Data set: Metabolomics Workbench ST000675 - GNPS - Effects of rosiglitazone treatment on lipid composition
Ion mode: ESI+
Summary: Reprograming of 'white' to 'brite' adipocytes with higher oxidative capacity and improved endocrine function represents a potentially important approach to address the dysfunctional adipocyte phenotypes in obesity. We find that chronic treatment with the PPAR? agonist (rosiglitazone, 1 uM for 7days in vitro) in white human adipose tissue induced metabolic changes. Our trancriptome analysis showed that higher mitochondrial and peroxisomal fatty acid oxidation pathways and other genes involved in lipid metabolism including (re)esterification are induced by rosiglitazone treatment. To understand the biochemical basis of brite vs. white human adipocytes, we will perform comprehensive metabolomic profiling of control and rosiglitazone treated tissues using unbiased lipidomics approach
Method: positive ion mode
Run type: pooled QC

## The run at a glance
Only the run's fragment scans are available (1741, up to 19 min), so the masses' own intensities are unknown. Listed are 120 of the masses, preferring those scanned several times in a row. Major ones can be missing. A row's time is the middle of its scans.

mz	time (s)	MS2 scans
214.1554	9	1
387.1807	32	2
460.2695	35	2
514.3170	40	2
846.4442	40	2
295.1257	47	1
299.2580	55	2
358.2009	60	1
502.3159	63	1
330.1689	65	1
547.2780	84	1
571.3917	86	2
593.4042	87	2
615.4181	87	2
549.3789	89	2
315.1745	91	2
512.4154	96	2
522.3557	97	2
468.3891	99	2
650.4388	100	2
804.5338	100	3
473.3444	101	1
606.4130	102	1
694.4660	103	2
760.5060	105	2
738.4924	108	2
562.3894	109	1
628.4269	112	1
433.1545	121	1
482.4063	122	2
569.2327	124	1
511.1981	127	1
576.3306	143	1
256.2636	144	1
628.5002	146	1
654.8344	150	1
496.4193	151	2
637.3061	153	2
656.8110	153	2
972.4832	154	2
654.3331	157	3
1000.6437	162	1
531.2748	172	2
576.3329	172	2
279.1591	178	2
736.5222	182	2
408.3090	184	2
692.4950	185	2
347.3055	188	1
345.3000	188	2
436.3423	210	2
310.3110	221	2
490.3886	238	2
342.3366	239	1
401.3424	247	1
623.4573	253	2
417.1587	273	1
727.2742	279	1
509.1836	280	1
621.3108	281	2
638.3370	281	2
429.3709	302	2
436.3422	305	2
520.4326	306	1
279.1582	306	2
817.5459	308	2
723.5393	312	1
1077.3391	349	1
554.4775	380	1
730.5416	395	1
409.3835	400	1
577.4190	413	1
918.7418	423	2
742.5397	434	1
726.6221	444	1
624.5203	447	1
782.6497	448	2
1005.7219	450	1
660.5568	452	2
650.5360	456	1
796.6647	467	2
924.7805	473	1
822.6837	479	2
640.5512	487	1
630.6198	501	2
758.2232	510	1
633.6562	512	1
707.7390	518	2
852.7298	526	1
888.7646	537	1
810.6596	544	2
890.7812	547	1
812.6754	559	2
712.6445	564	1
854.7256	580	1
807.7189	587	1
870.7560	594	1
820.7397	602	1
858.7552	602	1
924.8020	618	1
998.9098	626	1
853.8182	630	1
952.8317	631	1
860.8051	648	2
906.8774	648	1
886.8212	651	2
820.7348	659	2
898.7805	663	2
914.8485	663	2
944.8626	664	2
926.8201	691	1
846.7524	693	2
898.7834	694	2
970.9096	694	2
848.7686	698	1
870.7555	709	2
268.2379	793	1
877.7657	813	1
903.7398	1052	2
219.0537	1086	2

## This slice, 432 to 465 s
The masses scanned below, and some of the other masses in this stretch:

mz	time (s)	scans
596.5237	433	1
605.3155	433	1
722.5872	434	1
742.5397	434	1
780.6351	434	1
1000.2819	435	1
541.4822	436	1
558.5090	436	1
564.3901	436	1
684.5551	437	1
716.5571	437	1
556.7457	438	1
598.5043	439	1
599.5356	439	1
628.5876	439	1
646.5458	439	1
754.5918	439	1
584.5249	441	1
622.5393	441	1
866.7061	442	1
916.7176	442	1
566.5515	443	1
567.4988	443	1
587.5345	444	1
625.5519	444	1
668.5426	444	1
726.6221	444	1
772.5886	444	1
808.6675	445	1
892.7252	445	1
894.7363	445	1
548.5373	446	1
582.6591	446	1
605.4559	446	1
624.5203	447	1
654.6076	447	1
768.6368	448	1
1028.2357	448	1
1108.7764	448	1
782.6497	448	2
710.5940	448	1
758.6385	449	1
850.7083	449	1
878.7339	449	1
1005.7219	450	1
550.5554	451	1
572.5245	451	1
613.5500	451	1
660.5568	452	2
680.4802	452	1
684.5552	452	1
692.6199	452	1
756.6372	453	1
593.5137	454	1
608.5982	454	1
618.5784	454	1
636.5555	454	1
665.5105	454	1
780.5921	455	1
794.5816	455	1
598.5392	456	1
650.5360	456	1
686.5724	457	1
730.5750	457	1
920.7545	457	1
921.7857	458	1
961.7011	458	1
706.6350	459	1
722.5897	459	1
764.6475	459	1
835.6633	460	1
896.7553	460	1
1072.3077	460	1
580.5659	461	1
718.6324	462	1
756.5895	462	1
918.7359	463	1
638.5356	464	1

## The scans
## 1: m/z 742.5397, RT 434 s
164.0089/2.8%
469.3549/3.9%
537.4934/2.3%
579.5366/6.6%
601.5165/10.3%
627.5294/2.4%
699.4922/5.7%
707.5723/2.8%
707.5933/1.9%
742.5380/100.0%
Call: Ion formula probably C41H77NO8P+. Confidence 0.76.
Peak formulas, by exact mass:
m/z 742.5380 C41H77NO8P+ precursor
m/z 699.4922 C39H72O8P+
m/z 601.5165 C39H69O4+
m/z 579.5366 C37H71O4+
m/z 537.4934 C37H63NO+•

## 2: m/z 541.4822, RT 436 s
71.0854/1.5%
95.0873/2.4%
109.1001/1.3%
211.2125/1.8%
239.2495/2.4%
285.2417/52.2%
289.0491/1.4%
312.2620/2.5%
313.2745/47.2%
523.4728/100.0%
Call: C33H65O5+; most likely C33H64O5 as [M+H]+. No structure assigned. Confidence 1.00. Likely class: Glycerolipids.
Peak formulas, by exact mass:
m/z 523.4728 C33H63O4+
m/z 313.2745 C19H37O3+
m/z 285.2417 C17H33O3+

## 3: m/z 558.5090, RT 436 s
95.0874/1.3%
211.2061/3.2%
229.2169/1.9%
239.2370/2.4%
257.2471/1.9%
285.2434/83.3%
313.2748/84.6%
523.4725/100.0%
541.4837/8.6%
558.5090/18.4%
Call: Comes out with scan 2, and the two masses fit one molecule, C33H64O5, as [M+H]+ there and [M+NH4]+ here. The fragments point to diacylglycerol: DG 14:0_16:0, C33H64O5, [M+NH4]+.
Peak formulas, by exact mass:
m/z 558.5090 C33H68NO5+ precursor
m/z 541.4837 C33H65O5+
m/z 523.4725 C33H63O4+
m/z 313.2748 C19H37O3+
m/z 285.2434 C17H33O3+

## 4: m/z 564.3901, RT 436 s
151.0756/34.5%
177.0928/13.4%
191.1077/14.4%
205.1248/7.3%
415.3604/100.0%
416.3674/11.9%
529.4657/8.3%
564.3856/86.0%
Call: Candidate ion formulas, none certain: C32H54NO7+, score 0.55. Under C32H54NO7+: assigned ions: 415.3604 C28H47O2+, 191.1077 C12H15O2+, 177.0928 C11H13O2+, 151.0756 C9H11O2+. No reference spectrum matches.

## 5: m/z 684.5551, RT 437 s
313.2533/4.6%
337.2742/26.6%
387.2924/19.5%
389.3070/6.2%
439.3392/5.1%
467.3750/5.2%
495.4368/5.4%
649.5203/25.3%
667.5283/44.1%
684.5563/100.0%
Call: Level 3: DG 18:2_22:5 | C43H70O5 | [M+NH4]+.
Peak formulas, by exact mass:
m/z 684.5563 C43H74NO5+ precursor
m/z 667.5283 C43H71O5+
m/z 649.5203 C43H69O4+
m/z 467.3750 C28H51O5+
m/z 389.3070 C25H41O3+
m/z 387.2924 C25H39O3+
m/z 337.2742 C21H37O3+
m/z 313.2533 C22H33O+

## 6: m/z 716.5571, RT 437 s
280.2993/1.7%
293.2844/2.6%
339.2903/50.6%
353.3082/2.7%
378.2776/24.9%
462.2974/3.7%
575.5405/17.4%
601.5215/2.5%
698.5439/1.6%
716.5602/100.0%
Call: C40H79NO7P+; most likely C40H78NO7P as [M+H]+. No structure assigned. Confidence 0.98. Likely class: Glycerophospholipids.
Peak formulas, by exact mass:
m/z 716.5602 C40H79NO7P+ precursor
m/z 601.5215 C39H69O4+
m/z 575.5405 C38H71O3+
m/z 462.2974 C23H45NO6P+
m/z 339.2903 C21H39O3+
m/z 293.2844 C20H37O+

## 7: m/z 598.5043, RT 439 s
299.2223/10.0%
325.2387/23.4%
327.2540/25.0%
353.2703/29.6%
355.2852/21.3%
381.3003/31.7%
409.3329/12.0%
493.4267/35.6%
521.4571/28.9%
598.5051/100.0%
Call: [M+NH4]+ of TG 32:1, C35H64O6 (rule-based lipid annotation).
Peak formulas, by exact mass:
m/z 598.5051 C35H68NO6+ precursor
m/z 521.4571 C33H61O4+
m/z 493.4267 C31H57O4+
m/z 409.3329 C25H45O4+
m/z 381.3003 C23H41O4+
m/z 355.2852 C21H39O4+
m/z 353.2703 C21H37O4+
m/z 327.2540 C19H35O4+
m/z 325.2387 C19H33O4+
m/z 299.2223 C17H31O4+

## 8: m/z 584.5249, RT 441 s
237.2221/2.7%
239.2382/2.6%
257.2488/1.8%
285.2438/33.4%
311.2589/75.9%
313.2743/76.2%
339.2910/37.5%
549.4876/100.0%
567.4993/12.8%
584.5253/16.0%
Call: Fragments are those of a diacylglycerol. Mass fits DG 32:1, C35H66O5, as [M+NH4]+.
Peak formulas, by exact mass:
m/z 584.5253 C35H70NO5+ precursor
m/z 567.4993 C35H67O5+
m/z 549.4876 C35H65O4+
m/z 339.2910 C21H39O3+
m/z 313.2743 C19H37O3+
m/z 311.2589 C19H35O3+
m/z 285.2438 C17H33O3+

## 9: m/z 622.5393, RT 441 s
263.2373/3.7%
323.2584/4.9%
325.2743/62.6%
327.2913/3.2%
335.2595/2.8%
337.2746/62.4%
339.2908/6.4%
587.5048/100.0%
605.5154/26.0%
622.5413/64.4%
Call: Level 3: DG 17:1_18:2 | C38H68O5 | [M+NH4]+.
Peak formulas, by exact mass:
m/z 622.5413 C38H72NO5+ precursor
m/z 605.5154 C38H69O5+
m/z 587.5048 C38H67O4+
m/z 339.2908 C21H39O3+
m/z 337.2746 C21H37O3+
m/z 325.2743 C20H37O3+
m/z 323.2584 C20H35O3+

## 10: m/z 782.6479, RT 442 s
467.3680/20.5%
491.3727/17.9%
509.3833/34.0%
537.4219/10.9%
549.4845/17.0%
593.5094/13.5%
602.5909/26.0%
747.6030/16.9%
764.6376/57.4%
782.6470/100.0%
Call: C46H88NO8+; most likely C46H87NO8 as [M+H]+. No structure assigned. Confidence 0.76.
Peak formulas, by exact mass:
m/z 782.6470 C46H88NO8+ precursor
m/z 764.6376 C46H86NO7+
m/z 602.5909 C40H76NO2+
m/z 509.3833 C30H53O6+

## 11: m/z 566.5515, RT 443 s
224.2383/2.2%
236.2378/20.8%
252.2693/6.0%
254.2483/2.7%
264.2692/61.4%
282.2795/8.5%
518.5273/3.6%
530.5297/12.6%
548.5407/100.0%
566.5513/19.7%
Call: Level 3: Cer 36:1;O2 | C36H71NO3 | [M+H]+. Sum composition; the individual chains are not resolved.
Peak formulas, by exact mass:
m/z 566.5513 C36H72NO3+ precursor
m/z 548.5407 C36H70NO2+
m/z 530.5297 C36H68NO+
m/z 282.2795 C18H36NO+
m/z 264.2692 C18H34N+
m/z 252.2693 C17H34N+
m/z 236.2378 C16H30N+

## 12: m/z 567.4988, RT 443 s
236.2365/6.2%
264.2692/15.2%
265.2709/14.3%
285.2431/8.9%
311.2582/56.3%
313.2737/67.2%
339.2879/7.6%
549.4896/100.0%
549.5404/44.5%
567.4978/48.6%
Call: Comes out with scan 8, and together they fit one molecule, C35H66O5, as [M+NH4]+ there and [M+H]+ here. That would make the ion C35H67O5+.
Peak formulas, by exact mass:
m/z 567.4978 C35H67O5+ precursor
m/z 549.4896 C35H65O4+
m/z 339.2879 C21H39O3+
m/z 313.2737 C19H37O3+
m/z 311.2582 C19H35O3+
m/z 285.2431 C17H33O3+

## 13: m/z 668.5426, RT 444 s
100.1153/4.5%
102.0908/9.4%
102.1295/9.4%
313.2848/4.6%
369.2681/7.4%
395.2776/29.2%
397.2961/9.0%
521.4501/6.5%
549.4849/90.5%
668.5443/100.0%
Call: Ion formula probably C39H74NO7+. Confidence 0.64.
Peak formulas, by exact mass:
m/z 668.5443 C39H74NO7+ precursor
m/z 549.4849 C35H65O4+
m/z 397.2961 C23H41O5+
m/z 395.2776 C23H39O5+

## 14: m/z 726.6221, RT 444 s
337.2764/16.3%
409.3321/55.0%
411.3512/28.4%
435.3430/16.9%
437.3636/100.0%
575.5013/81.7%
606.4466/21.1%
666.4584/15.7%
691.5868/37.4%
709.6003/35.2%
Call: Ion formula probably C43H84NO7+.
Peak formulas, by exact mass:
m/z 709.6003 C43H81O7+
m/z 691.5868 C43H79O6+
m/z 437.3636 C27H49O4+
m/z 409.3321 C25H45O4+
m/z 337.2764 C21H37O3+

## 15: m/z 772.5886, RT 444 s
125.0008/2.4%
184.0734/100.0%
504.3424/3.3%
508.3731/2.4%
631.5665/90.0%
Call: The ion is C43H83NO8P+. Confidence 0.92.
Peak formulas, by exact mass:
m/z 631.5665 C41H75O4+
m/z 184.0734 C5H15NO4P+

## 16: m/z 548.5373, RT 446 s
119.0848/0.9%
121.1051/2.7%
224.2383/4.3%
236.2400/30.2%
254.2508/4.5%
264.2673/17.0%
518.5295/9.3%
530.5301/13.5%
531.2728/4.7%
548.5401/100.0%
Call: Comes out with scan 11, and together they fit one molecule, C36H71NO3, as [M+H]+ there and [M+H-H2O]+ here. The ion is then C36H70NO2+.
Peak formulas, by exact mass:
m/z 548.5401 C36H70NO2+ precursor
m/z 530.5301 C36H68NO+
m/z 518.5295 C35H68NO+
m/z 264.2673 C18H34N+
m/z 224.2383 C15H30N+

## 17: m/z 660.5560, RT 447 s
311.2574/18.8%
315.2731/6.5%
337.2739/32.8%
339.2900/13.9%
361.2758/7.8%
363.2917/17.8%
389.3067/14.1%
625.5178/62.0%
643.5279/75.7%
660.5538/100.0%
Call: Fragments are those of a diacylglycerol. Mass fits DG 38:5, C41H70O5, as [M+NH4]+.
Peak formulas, by exact mass:
m/z 660.5538 C41H74NO5+ precursor
m/z 643.5279 C41H71O5+
m/z 625.5178 C41H69O4+
m/z 389.3067 C25H41O3+
m/z 363.2917 C23H39O3+
m/z 361.2758 C23H37O3+
m/z 339.2900 C21H39O3+
m/z 337.2739 C21H37O3+
m/z 311.2574 C19H35O3+

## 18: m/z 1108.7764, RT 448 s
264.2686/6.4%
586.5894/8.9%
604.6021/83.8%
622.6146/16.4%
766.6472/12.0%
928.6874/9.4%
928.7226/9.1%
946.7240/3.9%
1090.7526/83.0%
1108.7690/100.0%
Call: The ion is C58H110NO18+.

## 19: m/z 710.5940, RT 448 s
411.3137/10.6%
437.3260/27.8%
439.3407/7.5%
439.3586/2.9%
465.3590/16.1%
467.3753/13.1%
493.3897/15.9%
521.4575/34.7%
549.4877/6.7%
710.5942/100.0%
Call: Ion formula probably C42H80NO7+.
Peak formulas, by exact mass:
m/z 710.5942 C42H80NO7+ precursor
m/z 549.4877 C35H65O4+
m/z 521.4575 C33H61O4+
m/z 493.3897 C30H53O5+
m/z 467.3753 C28H51O5+
m/z 465.3590 C28H49O5+
m/z 439.3407 C26H47O5+
m/z 437.3260 C26H45O5+
m/z 411.3137 C24H43O5+

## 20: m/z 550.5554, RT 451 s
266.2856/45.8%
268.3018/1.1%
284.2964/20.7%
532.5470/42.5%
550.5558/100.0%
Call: C36H72NO2+; most likely C36H71NO2 as [M+H]+. No structure assigned. Confidence 0.77.
Peak formulas, by exact mass:
m/z 550.5558 C36H72NO2+ precursor
m/z 532.5470 C36H70NO+
m/z 284.2964 C18H38NO+
m/z 266.2856 C18H36N+
Ranked candidates for C36H71NO2 [M+H]+:
N-[(E,2S,3R)-3-hydroxyoctadec-4-en-2-yl]octadecanamide, CCCCCCCCCCCCCC=CC(O)C(C)NC(=O)CCCCCCCCCCCCCCCCC (0.06)
something else (0.94)

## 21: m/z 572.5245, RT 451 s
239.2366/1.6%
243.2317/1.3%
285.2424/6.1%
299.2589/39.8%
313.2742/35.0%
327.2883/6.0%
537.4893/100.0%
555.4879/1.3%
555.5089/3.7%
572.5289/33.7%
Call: DG 15:0_16:0, C34H66O5, [M+NH4]+; diacylglycerol by its class-specific fragments. Branching and the place of the chain on the backbone are not determined.
Peak formulas, by exact mass:
m/z 572.5289 C34H70NO5+ precursor
m/z 537.4893 C34H65O4+
m/z 327.2883 C20H39O3+
m/z 313.2742 C19H37O3+
m/z 299.2589 C18H35O3+
m/z 285.2424 C17H33O3+

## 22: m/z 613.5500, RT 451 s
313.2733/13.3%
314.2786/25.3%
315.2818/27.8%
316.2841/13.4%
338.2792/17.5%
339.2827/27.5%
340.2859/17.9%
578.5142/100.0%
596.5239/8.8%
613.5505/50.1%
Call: The ion is C36H73N2O5+. Another ion of the same compound would help confirm this. Confidence 0.96.
Peak formulas, by exact mass:
m/z 613.5505 C36H73N2O5+ precursor
m/z 596.5239 C36H70NO5+
m/z 578.5142 C36H68NO4+
m/z 340.2859 C20H38NO3+
m/z 315.2818 C21H35N2+
m/z 313.2733 C19H37O3+

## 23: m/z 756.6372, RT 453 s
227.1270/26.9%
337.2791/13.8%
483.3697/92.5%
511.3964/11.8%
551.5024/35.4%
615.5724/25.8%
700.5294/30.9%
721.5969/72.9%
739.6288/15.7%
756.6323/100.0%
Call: C44H86NO8+; most likely C44H82O8 as [M+NH4]+. No structure assigned. Confidence 0.90.
Peak formulas, by exact mass:
m/z 756.6323 C44H86NO8+ precursor
m/z 721.5969 C44H81O7+
m/z 615.5724 C41H75O3+
m/z 551.5024 C35H67O4+
m/z 483.3697 C28H51O6+
m/z 337.2791 C24H35N+•
m/z 227.1270 C12H19O4+

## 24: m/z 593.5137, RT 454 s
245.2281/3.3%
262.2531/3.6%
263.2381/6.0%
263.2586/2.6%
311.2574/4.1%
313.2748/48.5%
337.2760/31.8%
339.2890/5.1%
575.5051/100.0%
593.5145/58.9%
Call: C37H69O5+; most likely C37H68O5 as [M+H]+. No structure assigned. Confidence 0.99. Likely class: Glycerolipids.
Peak formulas, by exact mass:
m/z 593.5145 C37H69O5+ precursor
m/z 575.5051 C37H67O4+
m/z 339.2890 C21H39O3+
m/z 337.2760 C21H37O3+
m/z 313.2748 C19H37O3+
m/z 311.2574 C19H35O3+
m/z 263.2381 C18H31O+

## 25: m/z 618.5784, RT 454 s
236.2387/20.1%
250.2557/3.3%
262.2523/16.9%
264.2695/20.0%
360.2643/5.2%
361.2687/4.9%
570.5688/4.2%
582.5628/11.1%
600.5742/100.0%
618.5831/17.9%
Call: A weak lead: Cer 40:3;O2, C40H75NO3, [M+H]+. Confidence 0.57.
Peak formulas, by exact mass:
m/z 618.5831 C40H76NO3+ precursor
m/z 600.5742 C40H74NO2+
m/z 582.5628 C40H72NO+
m/z 264.2695 C18H34N+
m/z 262.2523 C18H32N+
m/z 236.2387 C16H30N+

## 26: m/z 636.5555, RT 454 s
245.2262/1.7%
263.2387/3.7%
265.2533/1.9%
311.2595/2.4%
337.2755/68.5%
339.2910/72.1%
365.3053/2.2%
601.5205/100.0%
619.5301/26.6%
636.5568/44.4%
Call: diacylglycerol; DG 18:1_18:2; C39H70O5; [M+NH4]+.
Peak formulas, by exact mass:
m/z 636.5568 C39H74NO5+ precursor
m/z 619.5301 C39H71O5+
m/z 601.5205 C39H69O4+
m/z 339.2910 C21H39O3+
m/z 337.2755 C21H37O3+

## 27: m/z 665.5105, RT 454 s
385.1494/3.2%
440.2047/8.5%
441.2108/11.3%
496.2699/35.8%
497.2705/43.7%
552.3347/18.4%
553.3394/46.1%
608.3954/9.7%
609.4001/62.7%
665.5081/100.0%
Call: Elutes with scan 17, and the two masses fit one molecule, C41H70O5, as [M+NH4]+ there and [M+Na]+ here. The ion is then C41H70NaO5+.

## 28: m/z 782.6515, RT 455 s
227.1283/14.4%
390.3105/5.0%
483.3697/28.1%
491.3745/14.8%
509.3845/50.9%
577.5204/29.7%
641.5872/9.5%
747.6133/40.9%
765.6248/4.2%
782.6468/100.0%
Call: Ion formula probably C46H88NO8+.
Peak formulas, by exact mass:
m/z 782.6468 C46H88NO8+ precursor
m/z 765.6248 C46H85O8+
m/z 747.6133 C46H83O7+
m/z 641.5872 C43H77O3+
m/z 577.5204 C37H69O4+
m/z 509.3845 C30H53O6+
m/z 483.3697 C28H51O6+
m/z 227.1283 C12H19O4+

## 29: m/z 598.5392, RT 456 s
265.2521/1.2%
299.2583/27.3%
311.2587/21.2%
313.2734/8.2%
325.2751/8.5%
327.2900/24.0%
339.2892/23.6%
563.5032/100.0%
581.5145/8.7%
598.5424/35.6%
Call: [M+NH4]+ of DG 33:1, C36H68O5 (rule-based lipid annotation). Sum composition; the individual chains are not resolved.
Peak formulas, by exact mass:
m/z 598.5424 C36H72NO5+ precursor
m/z 581.5145 C36H69O5+
m/z 563.5032 C36H67O4+
m/z 339.2892 C21H39O3+
m/z 327.2900 C20H39O3+
m/z 325.2751 C20H37O3+
m/z 313.2734 C19H37O3+
m/z 311.2587 C19H35O3+
m/z 299.2583 C18H35O3+

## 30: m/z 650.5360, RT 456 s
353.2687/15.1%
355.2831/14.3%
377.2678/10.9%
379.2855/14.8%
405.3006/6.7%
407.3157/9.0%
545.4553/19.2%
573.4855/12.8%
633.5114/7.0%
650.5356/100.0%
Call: [M+NH4]+ of TG 36:3, C39H68O6 (rule-based lipid annotation). Sum composition; the individual chains are not resolved.
Peak formulas, by exact mass:
m/z 650.5356 C39H72NO6+ precursor
m/z 633.5114 C39H69O6+
m/z 573.4855 C37H65O4+
m/z 545.4553 C35H61O4+
m/z 407.3157 C25H43O4+
m/z 405.3006 C25H41O4+
m/z 379.2855 C23H39O4+
m/z 377.2678 C23H37O4+
m/z 355.2831 C21H39O4+
m/z 353.2687 C21H37O4+

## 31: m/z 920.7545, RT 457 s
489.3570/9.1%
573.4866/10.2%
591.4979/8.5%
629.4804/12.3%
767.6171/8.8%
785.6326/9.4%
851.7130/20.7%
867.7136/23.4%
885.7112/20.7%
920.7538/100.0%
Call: Ion formula probably C55H102NO9+. A better scan would help confirm this.

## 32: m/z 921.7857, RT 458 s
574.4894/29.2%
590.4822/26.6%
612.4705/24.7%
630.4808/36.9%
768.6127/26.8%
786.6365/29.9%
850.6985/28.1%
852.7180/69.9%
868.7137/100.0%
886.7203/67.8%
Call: Ion formula probably C55H105N2O8+. Another ion of the same compound would help confirm this. Confidence 0.53.
Peak formulas, by exact mass:
m/z 850.6985 C50H94N2O8+•
m/z 612.4705 C34H64N2O7+•
m/z 590.4822 C36H64NO5+

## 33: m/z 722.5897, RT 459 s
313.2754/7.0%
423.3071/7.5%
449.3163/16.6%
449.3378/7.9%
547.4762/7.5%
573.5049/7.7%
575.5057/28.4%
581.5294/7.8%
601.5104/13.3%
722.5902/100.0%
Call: Ion formula probably C43H80NO7+. A better scan would help confirm this. Confidence 0.74.
Peak formulas, by exact mass:
m/z 722.5902 C43H80NO7+ precursor
m/z 601.5104 C38H67NO4+•
m/z 581.5294 C40H69O2+
m/z 575.5057 C37H67O4+
m/z 573.5049 C41H65O+
m/z 547.4762 C35H63O4+
m/z 449.3163 C26H43NO5+•
m/z 313.2754 C19H37O3+

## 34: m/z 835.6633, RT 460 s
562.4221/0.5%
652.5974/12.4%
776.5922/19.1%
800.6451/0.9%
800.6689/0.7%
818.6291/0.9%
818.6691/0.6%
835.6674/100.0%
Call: C47H93N2NaO6P+; most likely C47H93N2O6P as [M+Na]+. No structure assigned. Confidence 0.74.
Peak formulas, by exact mass:
m/z 835.6674 C47H93N2NaO6P+ precursor
m/z 776.5922 C44H84NNaO6P+

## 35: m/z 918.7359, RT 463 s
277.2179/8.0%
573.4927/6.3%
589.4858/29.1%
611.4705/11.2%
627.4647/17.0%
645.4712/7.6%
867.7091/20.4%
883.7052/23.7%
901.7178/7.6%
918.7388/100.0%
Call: Ion formula probably C55H100NO9+.
Peak formulas, by exact mass:
m/z 918.7388 C55H100NO9+ precursor
m/z 901.7178 C55H97O9+
m/z 883.7052 C55H95O8+
m/z 645.4712 C39H65O7+
m/z 589.4858 C37H65O5+
m/z 573.4927 C37H65O4+
m/z 277.2179 C18H29O2+

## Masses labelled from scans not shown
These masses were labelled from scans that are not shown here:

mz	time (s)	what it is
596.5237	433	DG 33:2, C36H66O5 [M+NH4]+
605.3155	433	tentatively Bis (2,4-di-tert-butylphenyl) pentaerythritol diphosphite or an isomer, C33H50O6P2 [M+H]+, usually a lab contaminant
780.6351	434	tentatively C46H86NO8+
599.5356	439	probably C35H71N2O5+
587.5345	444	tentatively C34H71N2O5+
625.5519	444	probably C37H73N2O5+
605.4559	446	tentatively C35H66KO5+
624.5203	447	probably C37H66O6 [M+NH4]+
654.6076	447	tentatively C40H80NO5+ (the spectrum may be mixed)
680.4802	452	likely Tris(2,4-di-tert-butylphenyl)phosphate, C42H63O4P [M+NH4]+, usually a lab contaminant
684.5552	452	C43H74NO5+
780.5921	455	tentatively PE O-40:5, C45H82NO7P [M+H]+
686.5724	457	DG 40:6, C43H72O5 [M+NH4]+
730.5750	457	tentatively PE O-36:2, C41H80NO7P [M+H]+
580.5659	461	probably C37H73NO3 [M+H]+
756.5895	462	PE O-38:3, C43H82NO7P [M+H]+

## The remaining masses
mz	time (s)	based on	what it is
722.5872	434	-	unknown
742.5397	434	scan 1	tentatively C41H77NO8P+
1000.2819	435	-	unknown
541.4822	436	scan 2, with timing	probably [M+H]+ of the molecule that gives 558.5090 (DG 14:0_16:0)
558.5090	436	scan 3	DG 14:0_16:0, C33H64O5 [M+NH4]+
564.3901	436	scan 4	unknown
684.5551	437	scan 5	DG 18:2_22:5, C43H70O5 [M+NH4]+
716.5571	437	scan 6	probably C40H78NO7P [M+H]+
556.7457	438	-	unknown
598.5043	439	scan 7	TG 32:1, C35H64O6 [M+NH4]+
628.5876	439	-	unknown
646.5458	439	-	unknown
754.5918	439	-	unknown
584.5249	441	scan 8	DG 32:1, C35H66O5 [M+NH4]+
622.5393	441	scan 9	DG 17:1_18:2, C38H68O5 [M+NH4]+
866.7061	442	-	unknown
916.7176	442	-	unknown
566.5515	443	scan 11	Cer 36:1;O2, C36H71NO3 [M+H]+
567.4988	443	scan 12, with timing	probably [M+H]+ of the molecule that gives 584.5249 (DG 32:1)
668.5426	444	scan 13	tentatively C39H74NO7+
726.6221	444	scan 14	tentatively C43H84NO7+
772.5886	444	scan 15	C43H83NO8P+
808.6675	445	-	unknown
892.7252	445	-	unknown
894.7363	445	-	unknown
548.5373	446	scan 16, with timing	probably [M+H-H2O]+ of the molecule that gives 566.5515 (Cer 36:1;O2)
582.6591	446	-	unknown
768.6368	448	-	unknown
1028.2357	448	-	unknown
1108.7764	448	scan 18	probably C58H110NO18+
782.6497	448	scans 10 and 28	probably C46H87NO8 [M+H]+
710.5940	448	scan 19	tentatively C42H80NO7+
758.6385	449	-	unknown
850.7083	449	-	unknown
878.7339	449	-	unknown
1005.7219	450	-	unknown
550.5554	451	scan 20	probably C36H71NO2 [M+H]+
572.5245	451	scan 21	DG 15:0_16:0, C34H66O5 [M+NH4]+
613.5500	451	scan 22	probably C36H73N2O5+
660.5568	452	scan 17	DG 38:5, C41H70O5 [M+NH4]+
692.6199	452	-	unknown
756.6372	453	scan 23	probably C44H82O8 [M+NH4]+
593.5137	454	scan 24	probably C37H68O5 [M+H]+
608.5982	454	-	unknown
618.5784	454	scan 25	tentatively Cer 40:3;O2, C40H75NO3 [M+H]+
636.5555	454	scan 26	DG 18:1_18:2, C39H70O5 [M+NH4]+
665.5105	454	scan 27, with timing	probably [M+Na]+ of the molecule that gives 660.5568 (DG 38:5)
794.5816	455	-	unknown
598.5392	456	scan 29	DG 33:1, C36H68O5 [M+NH4]+
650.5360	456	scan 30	TG 36:3, C39H68O6 [M+NH4]+
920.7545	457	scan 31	tentatively C55H102NO9+
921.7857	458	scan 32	tentatively C55H105N2O8+
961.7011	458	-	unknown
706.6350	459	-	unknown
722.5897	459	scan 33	tentatively C43H80NO7+
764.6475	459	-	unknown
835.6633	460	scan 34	probably C47H93N2O6P [M+Na]+
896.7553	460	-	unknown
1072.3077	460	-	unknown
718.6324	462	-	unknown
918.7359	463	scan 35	tentatively C55H100NO9+
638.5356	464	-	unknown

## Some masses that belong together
- At 436 s, 2 masses probably come from one molecule, DG 14:0_16:0 (C33H64O5): 558.5090 [M+NH4]+ and 541.4822 [M+H]+.
- At 441 s, 2 masses probably come from one molecule, DG 32:1 (C35H66O5): 584.5249 [M+NH4]+ and 567.4988 [M+H]+.
- At 443 s, 2 masses probably come from one molecule, Cer 36:1;O2 (C36H71NO3): 566.5515 [M+H]+ and 548.5373 [M+H-H2O]+.
- At 452 s, 2 masses probably come from one molecule, DG 38:5 (C41H70O5): 660.5568 [M+NH4]+ and 665.5105 [M+Na]+.